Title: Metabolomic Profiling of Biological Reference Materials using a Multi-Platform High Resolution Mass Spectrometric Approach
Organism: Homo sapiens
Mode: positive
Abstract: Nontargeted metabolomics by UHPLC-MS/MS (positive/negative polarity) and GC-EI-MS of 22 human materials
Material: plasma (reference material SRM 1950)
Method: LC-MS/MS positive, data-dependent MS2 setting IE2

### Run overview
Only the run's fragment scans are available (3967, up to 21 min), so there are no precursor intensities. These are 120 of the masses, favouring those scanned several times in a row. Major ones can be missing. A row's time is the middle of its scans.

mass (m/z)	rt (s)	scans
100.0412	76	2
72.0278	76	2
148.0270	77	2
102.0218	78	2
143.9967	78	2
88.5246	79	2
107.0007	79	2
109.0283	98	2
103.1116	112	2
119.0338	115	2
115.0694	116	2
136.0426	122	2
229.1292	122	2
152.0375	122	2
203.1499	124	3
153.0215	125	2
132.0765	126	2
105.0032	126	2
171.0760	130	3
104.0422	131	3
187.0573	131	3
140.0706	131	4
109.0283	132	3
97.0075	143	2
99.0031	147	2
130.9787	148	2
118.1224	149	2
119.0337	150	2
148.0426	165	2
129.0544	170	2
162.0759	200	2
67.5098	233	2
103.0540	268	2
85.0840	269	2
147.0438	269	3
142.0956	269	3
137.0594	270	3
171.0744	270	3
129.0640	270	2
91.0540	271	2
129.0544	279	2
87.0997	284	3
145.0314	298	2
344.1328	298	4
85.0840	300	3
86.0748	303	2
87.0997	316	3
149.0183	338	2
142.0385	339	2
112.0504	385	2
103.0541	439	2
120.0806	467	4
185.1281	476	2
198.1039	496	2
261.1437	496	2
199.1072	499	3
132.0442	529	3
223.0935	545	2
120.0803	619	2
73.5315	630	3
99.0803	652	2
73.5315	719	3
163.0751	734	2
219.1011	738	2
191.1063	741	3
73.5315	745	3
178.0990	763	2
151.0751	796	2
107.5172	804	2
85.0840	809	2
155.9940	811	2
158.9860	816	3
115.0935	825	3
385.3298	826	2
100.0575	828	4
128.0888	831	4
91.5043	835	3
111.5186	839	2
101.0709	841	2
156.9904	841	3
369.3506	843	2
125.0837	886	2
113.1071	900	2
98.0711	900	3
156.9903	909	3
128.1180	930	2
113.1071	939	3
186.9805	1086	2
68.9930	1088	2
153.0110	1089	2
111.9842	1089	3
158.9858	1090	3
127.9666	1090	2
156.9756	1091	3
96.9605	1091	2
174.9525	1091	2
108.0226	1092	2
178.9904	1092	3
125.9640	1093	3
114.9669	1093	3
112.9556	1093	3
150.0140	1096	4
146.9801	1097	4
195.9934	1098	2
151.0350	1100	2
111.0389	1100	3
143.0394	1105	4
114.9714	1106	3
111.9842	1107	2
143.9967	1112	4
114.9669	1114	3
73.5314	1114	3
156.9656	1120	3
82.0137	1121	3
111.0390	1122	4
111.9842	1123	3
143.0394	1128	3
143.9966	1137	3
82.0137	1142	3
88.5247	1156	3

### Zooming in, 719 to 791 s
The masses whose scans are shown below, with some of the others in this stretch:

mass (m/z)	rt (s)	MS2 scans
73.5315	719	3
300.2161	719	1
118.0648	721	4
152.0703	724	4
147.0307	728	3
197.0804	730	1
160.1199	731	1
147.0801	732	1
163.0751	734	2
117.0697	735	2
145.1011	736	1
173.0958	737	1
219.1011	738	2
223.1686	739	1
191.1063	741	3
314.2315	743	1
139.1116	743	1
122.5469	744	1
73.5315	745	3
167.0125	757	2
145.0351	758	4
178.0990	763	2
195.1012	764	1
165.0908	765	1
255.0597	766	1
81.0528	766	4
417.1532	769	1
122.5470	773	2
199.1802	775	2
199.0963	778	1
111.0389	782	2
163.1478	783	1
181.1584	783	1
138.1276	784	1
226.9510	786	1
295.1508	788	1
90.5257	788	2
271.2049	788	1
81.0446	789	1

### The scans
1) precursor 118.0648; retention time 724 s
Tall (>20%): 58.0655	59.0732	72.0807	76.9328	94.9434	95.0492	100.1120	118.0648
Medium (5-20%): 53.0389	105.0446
Composition C8H8N+; not identified further.

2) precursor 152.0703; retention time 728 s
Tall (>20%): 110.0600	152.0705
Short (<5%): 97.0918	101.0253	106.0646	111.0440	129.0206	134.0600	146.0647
Likely Acetaminophen, CC(=O)Nc1ccc(O)cc1 or a close isomer (C8H9NO2, [M+H]+). Estimated probability 0.85.
Peaks:
- 110.0600 = C6H8NO+ (C2H2O lost)
- 111.0440 = C6H7O2+ (C2H3N lost)
- 152.0705 = C8H10NO2+ (precursor)
Possible structures for C8H9NO2 [M+H]+ (probability):
- Acetaminophen, CC(=O)Nc1ccc(O)cc1 (45%)
- none of these (55%)

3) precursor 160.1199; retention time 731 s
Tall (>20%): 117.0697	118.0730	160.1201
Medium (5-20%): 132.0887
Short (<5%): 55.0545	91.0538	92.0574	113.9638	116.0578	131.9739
Composition C12H15+; not identified further. The selected precursor is its M+1 isotope peak.

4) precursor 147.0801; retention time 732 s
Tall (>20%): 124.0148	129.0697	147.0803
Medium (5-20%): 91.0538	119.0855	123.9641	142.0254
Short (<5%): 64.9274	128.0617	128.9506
Composition C10H11O+; not identified further.

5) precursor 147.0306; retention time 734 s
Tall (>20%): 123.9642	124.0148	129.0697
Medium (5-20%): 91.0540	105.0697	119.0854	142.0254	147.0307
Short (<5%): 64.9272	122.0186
Formula: undetermined. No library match.

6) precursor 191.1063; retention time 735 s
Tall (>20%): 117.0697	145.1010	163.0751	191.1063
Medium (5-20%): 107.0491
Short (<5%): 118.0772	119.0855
Composition C12H15O2+; not identified further. May be an in-source fragment. Estimated probability 1.00.
Peaks:
- 107.0491 = C7H7O+ (C5H8O lost)
- 117.0697 = C9H9+ (C3H6O2 lost)
- 119.0855 = C9H11+ (C3H4O2 lost)
- 145.1010 = C11H13+ (CH2O2 lost)
- 163.0751 = C10H11O2+ (C2H4 lost)
- 191.1063 = C12H15O2+ (precursor)

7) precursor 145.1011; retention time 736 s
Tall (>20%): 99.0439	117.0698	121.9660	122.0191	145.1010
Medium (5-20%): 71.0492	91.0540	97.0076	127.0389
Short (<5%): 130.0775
Best ion formula, uncertain: C11H13+. Much of the strong signal is not assigned to this ion.

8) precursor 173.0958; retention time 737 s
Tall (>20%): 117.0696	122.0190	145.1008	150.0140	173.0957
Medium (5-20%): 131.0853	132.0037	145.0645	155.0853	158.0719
Composition C12H13O+; not identified further. May be an in-source fragment.

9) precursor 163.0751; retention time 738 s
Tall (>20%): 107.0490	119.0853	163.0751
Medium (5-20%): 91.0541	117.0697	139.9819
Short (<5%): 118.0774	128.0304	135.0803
Composition C10H11O2+; not identified further. Estimated probability 1.00.
Peaks:
- 91.0541 = C7H7+ (C3H4O2 lost)
- 107.0490 = C7H7O+ (C3H4O lost)
- 117.0697 = C9H9+ (CH2O2 lost)
- 119.0853 = C9H11+ (CO2 lost)
- 135.0803 = C9H11O+ (CO lost)
- 163.0751 = C10H11O2+ (precursor)

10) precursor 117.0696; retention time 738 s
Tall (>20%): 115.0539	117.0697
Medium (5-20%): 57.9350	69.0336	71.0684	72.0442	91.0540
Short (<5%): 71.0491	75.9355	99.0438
Composition C9H9+; not identified further. A better scan would help confirm this.

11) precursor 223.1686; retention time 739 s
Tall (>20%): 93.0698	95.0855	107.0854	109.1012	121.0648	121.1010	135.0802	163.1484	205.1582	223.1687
Composition C14H23O2+; not identified further. Estimated probability 1.00.
Peaks:
- 93.0698 = C7H9+
- 95.0855 = C7H11+
- 107.0854 = C8H11+
- 109.1012 = C8H13+
- 121.0648 = C8H9O+
- 121.1010 = C9H13+
- 135.0802 = C9H11O+ (C5H12O lost)
- 163.1484 = C12H19+ (C2H4O2 lost)
- 205.1582 = C14H21O+ (H2O lost)
- 223.1687 = C14H23O2+ (precursor)

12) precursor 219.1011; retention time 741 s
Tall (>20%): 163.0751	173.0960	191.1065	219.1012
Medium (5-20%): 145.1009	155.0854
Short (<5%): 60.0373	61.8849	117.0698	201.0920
Composition C13H15O3+; not identified further. Estimated probability 1.00.
Peaks:
- 117.0698 = C9H9+
- 145.1009 = C11H13+ (C2H2O3 lost)
- 155.0854 = C12H11+ (CH2O2 + H2O lost)
- 163.0751 = C10H11O2+ (C3H4O lost)
- 173.0960 = C12H13O+ (CH2O2 lost)
- 191.1065 = C12H15O2+ (CO lost)
- 219.1012 = C13H15O3+ (precursor)

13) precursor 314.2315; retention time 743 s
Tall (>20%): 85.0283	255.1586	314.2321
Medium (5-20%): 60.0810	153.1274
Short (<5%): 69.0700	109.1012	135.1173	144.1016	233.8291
Lipid CAR 10:1 (C17H32NO4, [M]+), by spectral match.
Peaks:
- 60.0810 = C3H10N+
- 85.0283 = C4H5O2+
- 135.1173 = C10H15+
- 153.1274 = C10H17O+
- 255.1586 = C14H23O4+ (C3H9N lost)
- 314.2321 = C17H32NO4+ (precursor)

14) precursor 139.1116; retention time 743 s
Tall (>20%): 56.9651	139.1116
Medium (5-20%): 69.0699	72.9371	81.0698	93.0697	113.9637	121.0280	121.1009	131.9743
Composition C9H15O+; not identified further. Much of the strong signal is not assigned to this ion.

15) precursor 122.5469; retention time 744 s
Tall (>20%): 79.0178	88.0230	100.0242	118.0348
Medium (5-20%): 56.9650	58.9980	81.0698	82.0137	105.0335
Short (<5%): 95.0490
Formula: undetermined. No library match.

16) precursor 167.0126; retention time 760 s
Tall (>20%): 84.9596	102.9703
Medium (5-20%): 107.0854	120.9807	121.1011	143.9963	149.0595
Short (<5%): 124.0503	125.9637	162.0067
Likely inorganic or metal-containing ion. Estimated probability 0.80.

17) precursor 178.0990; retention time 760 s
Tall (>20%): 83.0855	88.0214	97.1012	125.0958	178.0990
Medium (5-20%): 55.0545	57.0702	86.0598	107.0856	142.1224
Likely formula C8H16ClNO ([M+H]+, ion C8H17ClNO+). Estimated probability 0.86.
Peaks:
- 55.0545 = C4H7+
- 57.0702 = C4H9+
- 83.0855 = C6H11+ (C2H6ClNO lost)
- 86.0598 = C4H8NO+ (C4H9Cl lost)
- 97.1012 = C7H13+ (CH4ClNO lost)
- 142.1224 = C8H16NO+ (HCl lost)
- 178.0990 = C8H17ClNO+ (precursor)
Possible structures for C8H16ClNO [M+H]+ (probability):
- 8-chlorooctanamide, NC(=O)CCCCCCCCl (34%)
- 3-chlorooctanamide, CCCCCC(Cl)CC(N)=O (6%)
- none of these (60%)

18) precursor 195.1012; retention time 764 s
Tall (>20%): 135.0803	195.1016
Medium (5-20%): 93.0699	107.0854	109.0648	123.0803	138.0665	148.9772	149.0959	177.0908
Composition C11H15O3+; not identified further. Estimated probability 1.00.
Peaks:
- 93.0699 = C7H9+
- 107.0854 = C8H11+ (C3H4O3 lost)
- 109.0648 = C7H9O+ (C4H6O2 lost)
- 123.0803 = C8H11O+ (C3H4O2 lost)
- 135.0803 = C9H11O+ (C2H4O2 lost)
- 138.0665 = C8H10O2+•
- 149.0959 = C10H13O+ (CH2O2 lost)
- 177.0908 = C11H13O2+ (H2O lost)
- 195.1016 = C11H15O3+ (precursor)

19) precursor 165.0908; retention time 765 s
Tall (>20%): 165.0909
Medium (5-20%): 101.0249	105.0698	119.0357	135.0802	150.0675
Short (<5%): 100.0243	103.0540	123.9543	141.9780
Composition C10H13O2+; not identified further. Estimated probability 1.00.
Peaks:
- 103.0540 = C8H7+ (C2H6O2 lost)
- 105.0698 = C8H9+ (C2H4O2 lost)
- 135.0802 = C9H11O+ (CH2O lost)
- 150.0675 = C9H10O2+•
- 165.0909 = C10H13O2+ (precursor)

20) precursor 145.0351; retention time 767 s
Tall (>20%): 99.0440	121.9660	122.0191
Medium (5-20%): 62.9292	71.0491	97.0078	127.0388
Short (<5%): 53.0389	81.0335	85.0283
Low-mass fragments fit 99.0440 C5H7O2+, 71.0491 C4H7O+. Formula: undetermined. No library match.

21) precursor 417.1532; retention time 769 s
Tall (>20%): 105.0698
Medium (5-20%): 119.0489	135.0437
Likely formula C22H24O8 ([M+H]+, ion C22H25O8+). A better scan would help confirm this. Estimated probability 0.80.
Peaks:
- 105.0698 = C8H9+
- 119.0489 = C8H7O+
- 135.0437 = C8H7O2+

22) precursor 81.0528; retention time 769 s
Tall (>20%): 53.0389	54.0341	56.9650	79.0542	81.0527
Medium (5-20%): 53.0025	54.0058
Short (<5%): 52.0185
Formula: undetermined. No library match.

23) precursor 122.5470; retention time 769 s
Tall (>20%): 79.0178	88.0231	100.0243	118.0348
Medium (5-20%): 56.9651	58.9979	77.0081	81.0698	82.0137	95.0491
Formula: undetermined. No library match.

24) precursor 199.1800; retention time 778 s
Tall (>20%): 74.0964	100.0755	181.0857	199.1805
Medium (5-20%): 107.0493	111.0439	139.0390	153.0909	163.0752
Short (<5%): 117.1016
Best ion formula, uncertain: C11H23N2O+. Estimated probability 0.55.
Peaks:
- 74.0964 = C4H12N+
- 100.0755 = C5H10NO+ (C6H13N lost)
- 107.0493 = C7H7O+
- 117.1016 = C5H13N2O+ (C6H10 lost)
- 199.1805 = C11H23N2O+ (precursor)
Possible structures for C11H22N2O [M+H]+ (probability):
- 3-cyclohexyl-1,1-diethylurea, CCN(CC)C(=O)NC1CCCCC1 (10%)
- none of these (90%)

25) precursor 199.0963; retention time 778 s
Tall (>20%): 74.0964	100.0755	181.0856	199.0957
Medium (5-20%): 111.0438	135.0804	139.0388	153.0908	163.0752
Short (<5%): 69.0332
Best ion formula, uncertain: C10H15O4+. The call may need more than this one scan.

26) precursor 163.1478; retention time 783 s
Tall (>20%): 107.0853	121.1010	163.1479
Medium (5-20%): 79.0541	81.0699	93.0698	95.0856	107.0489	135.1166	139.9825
Composition C12H19+; not identified further. Estimated probability 1.00.
Peaks:
- 79.0541 = C6H7+ (C6H12 lost)
- 81.0699 = C6H9+ (C6H10 lost)
- 93.0698 = C7H9+ (C5H10 lost)
- 95.0856 = C7H11+ (C5H8 lost)
- 107.0853 = C8H11+ (C4H8 lost)
- 121.1010 = C9H13+ (C3H6 lost)
- 135.1166 = C10H15+ (C2H4 lost)
- 163.1479 = C12H19+ (precursor)

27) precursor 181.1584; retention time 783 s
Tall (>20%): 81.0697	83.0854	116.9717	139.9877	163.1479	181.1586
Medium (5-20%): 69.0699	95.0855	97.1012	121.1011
Composition C12H21O+; not identified further. Estimated probability 1.00.
Peaks:
- 69.0699 = C5H9+
- 81.0697 = C6H9+
- 83.0854 = C6H11+ (C6H10O lost)
- 95.0855 = C7H11+ (C5H10O lost)
- 97.1012 = C7H13+ (C5H8O lost)
- 121.1011 = C9H13+ (C3H8O lost)
- 163.1479 = C12H19+ (H2O lost)
- 181.1586 = C12H21O+ (precursor)

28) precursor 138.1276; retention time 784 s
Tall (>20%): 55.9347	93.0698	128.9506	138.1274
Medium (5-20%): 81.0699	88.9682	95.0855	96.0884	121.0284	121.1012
Composition C9H16N+; not identified further.

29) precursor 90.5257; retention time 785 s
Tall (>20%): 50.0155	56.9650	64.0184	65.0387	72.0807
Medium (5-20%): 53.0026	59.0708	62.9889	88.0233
Formula: undetermined. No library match.

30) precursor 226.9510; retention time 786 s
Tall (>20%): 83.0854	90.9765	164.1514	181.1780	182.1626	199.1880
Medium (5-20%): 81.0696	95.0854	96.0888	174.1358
Formula: undetermined. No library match.

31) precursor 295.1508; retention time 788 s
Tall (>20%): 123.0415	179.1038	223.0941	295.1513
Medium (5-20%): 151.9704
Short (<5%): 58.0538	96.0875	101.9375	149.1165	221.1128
Low-mass fragments fit 149.1165 C7H17O3+. Tentative formulas, best first: C14H22F3O3+ 0.24. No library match.

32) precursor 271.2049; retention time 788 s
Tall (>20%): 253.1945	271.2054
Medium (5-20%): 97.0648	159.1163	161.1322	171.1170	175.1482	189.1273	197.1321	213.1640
Composition C19H27O+; not identified further. Estimated probability 1.00.
Peaks:
- 97.0648 = C6H9O+
- 159.1163 = C12H15+
- 161.1322 = C12H17+
- 171.1170 = C13H15+
- 175.1482 = C13H19+ (C6H8O lost)
- 189.1273 = C13H17O+ (C6H10 lost)
- 197.1321 = C15H17+ (C4H10O lost)
- 213.1640 = C16H21+ (C3H6O lost)
- 253.1945 = C19H25+ (H2O lost)
- 271.2054 = C19H27O+ (precursor)

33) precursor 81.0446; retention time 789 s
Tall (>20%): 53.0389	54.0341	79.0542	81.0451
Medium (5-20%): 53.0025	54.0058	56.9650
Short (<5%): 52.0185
Mass differences fit HCN to 54.0341. Low-mass fragments fit 54.0341 C3H4N+, 53.0389 C4H5+. Formula: undetermined. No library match.

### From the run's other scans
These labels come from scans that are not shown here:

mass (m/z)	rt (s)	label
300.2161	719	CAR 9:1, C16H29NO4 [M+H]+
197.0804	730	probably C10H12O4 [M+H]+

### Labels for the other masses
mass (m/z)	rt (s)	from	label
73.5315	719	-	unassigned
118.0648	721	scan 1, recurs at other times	probably C8H8N+ (perhaps background, or a peak's tail)
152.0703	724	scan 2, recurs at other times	likely Acetaminophen or an isomer, C8H9NO2 [M+H]+ (perhaps background, or a peak's tail)
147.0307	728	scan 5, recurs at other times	unassigned (perhaps background, or a peak's tail)
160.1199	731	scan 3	perhaps an isotope peak of C12H15+
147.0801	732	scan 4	probably C10H11O+
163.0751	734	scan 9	C10H11O2+
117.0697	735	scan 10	probably C9H9+
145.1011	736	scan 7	tentatively C11H13+ (the spectrum may be mixed)
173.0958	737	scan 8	probably C12H13O+
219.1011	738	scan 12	C13H15O3+
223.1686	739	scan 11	C14H23O2+
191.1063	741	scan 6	C12H15O2+
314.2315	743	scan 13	putatively CAR 10:1, C17H32NO4 [M]+
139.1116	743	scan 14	probably C9H15O+ (the spectrum may be mixed)
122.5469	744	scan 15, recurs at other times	unassigned (perhaps background, or a peak's tail)
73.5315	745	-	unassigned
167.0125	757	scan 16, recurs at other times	probably an inorganic or metal-containing ion (perhaps background, or a peak's tail)
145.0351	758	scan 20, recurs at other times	unassigned (perhaps background, or a peak's tail)
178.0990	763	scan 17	probably C8H16ClNO [M+H]+
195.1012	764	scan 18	C11H15O3+
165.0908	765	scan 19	C10H13O2+
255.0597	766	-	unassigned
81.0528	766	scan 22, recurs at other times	unassigned (perhaps background, or a peak's tail)
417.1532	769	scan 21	probably C22H24O8 [M+H]+
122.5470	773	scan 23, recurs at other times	unassigned (perhaps background, or a peak's tail)
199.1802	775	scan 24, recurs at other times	tentatively C11H23N2O+ (perhaps background, or a peak's tail)
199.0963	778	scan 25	tentatively C10H15O4+
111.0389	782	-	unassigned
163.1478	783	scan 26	C12H19+
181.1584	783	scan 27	C12H21O+
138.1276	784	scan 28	probably C9H16N+
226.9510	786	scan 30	unassigned
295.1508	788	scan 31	unassigned
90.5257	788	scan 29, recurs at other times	unassigned (perhaps background, or a peak's tail)
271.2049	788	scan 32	C19H27O+
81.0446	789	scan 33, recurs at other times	unassigned (perhaps background, or a peak's tail)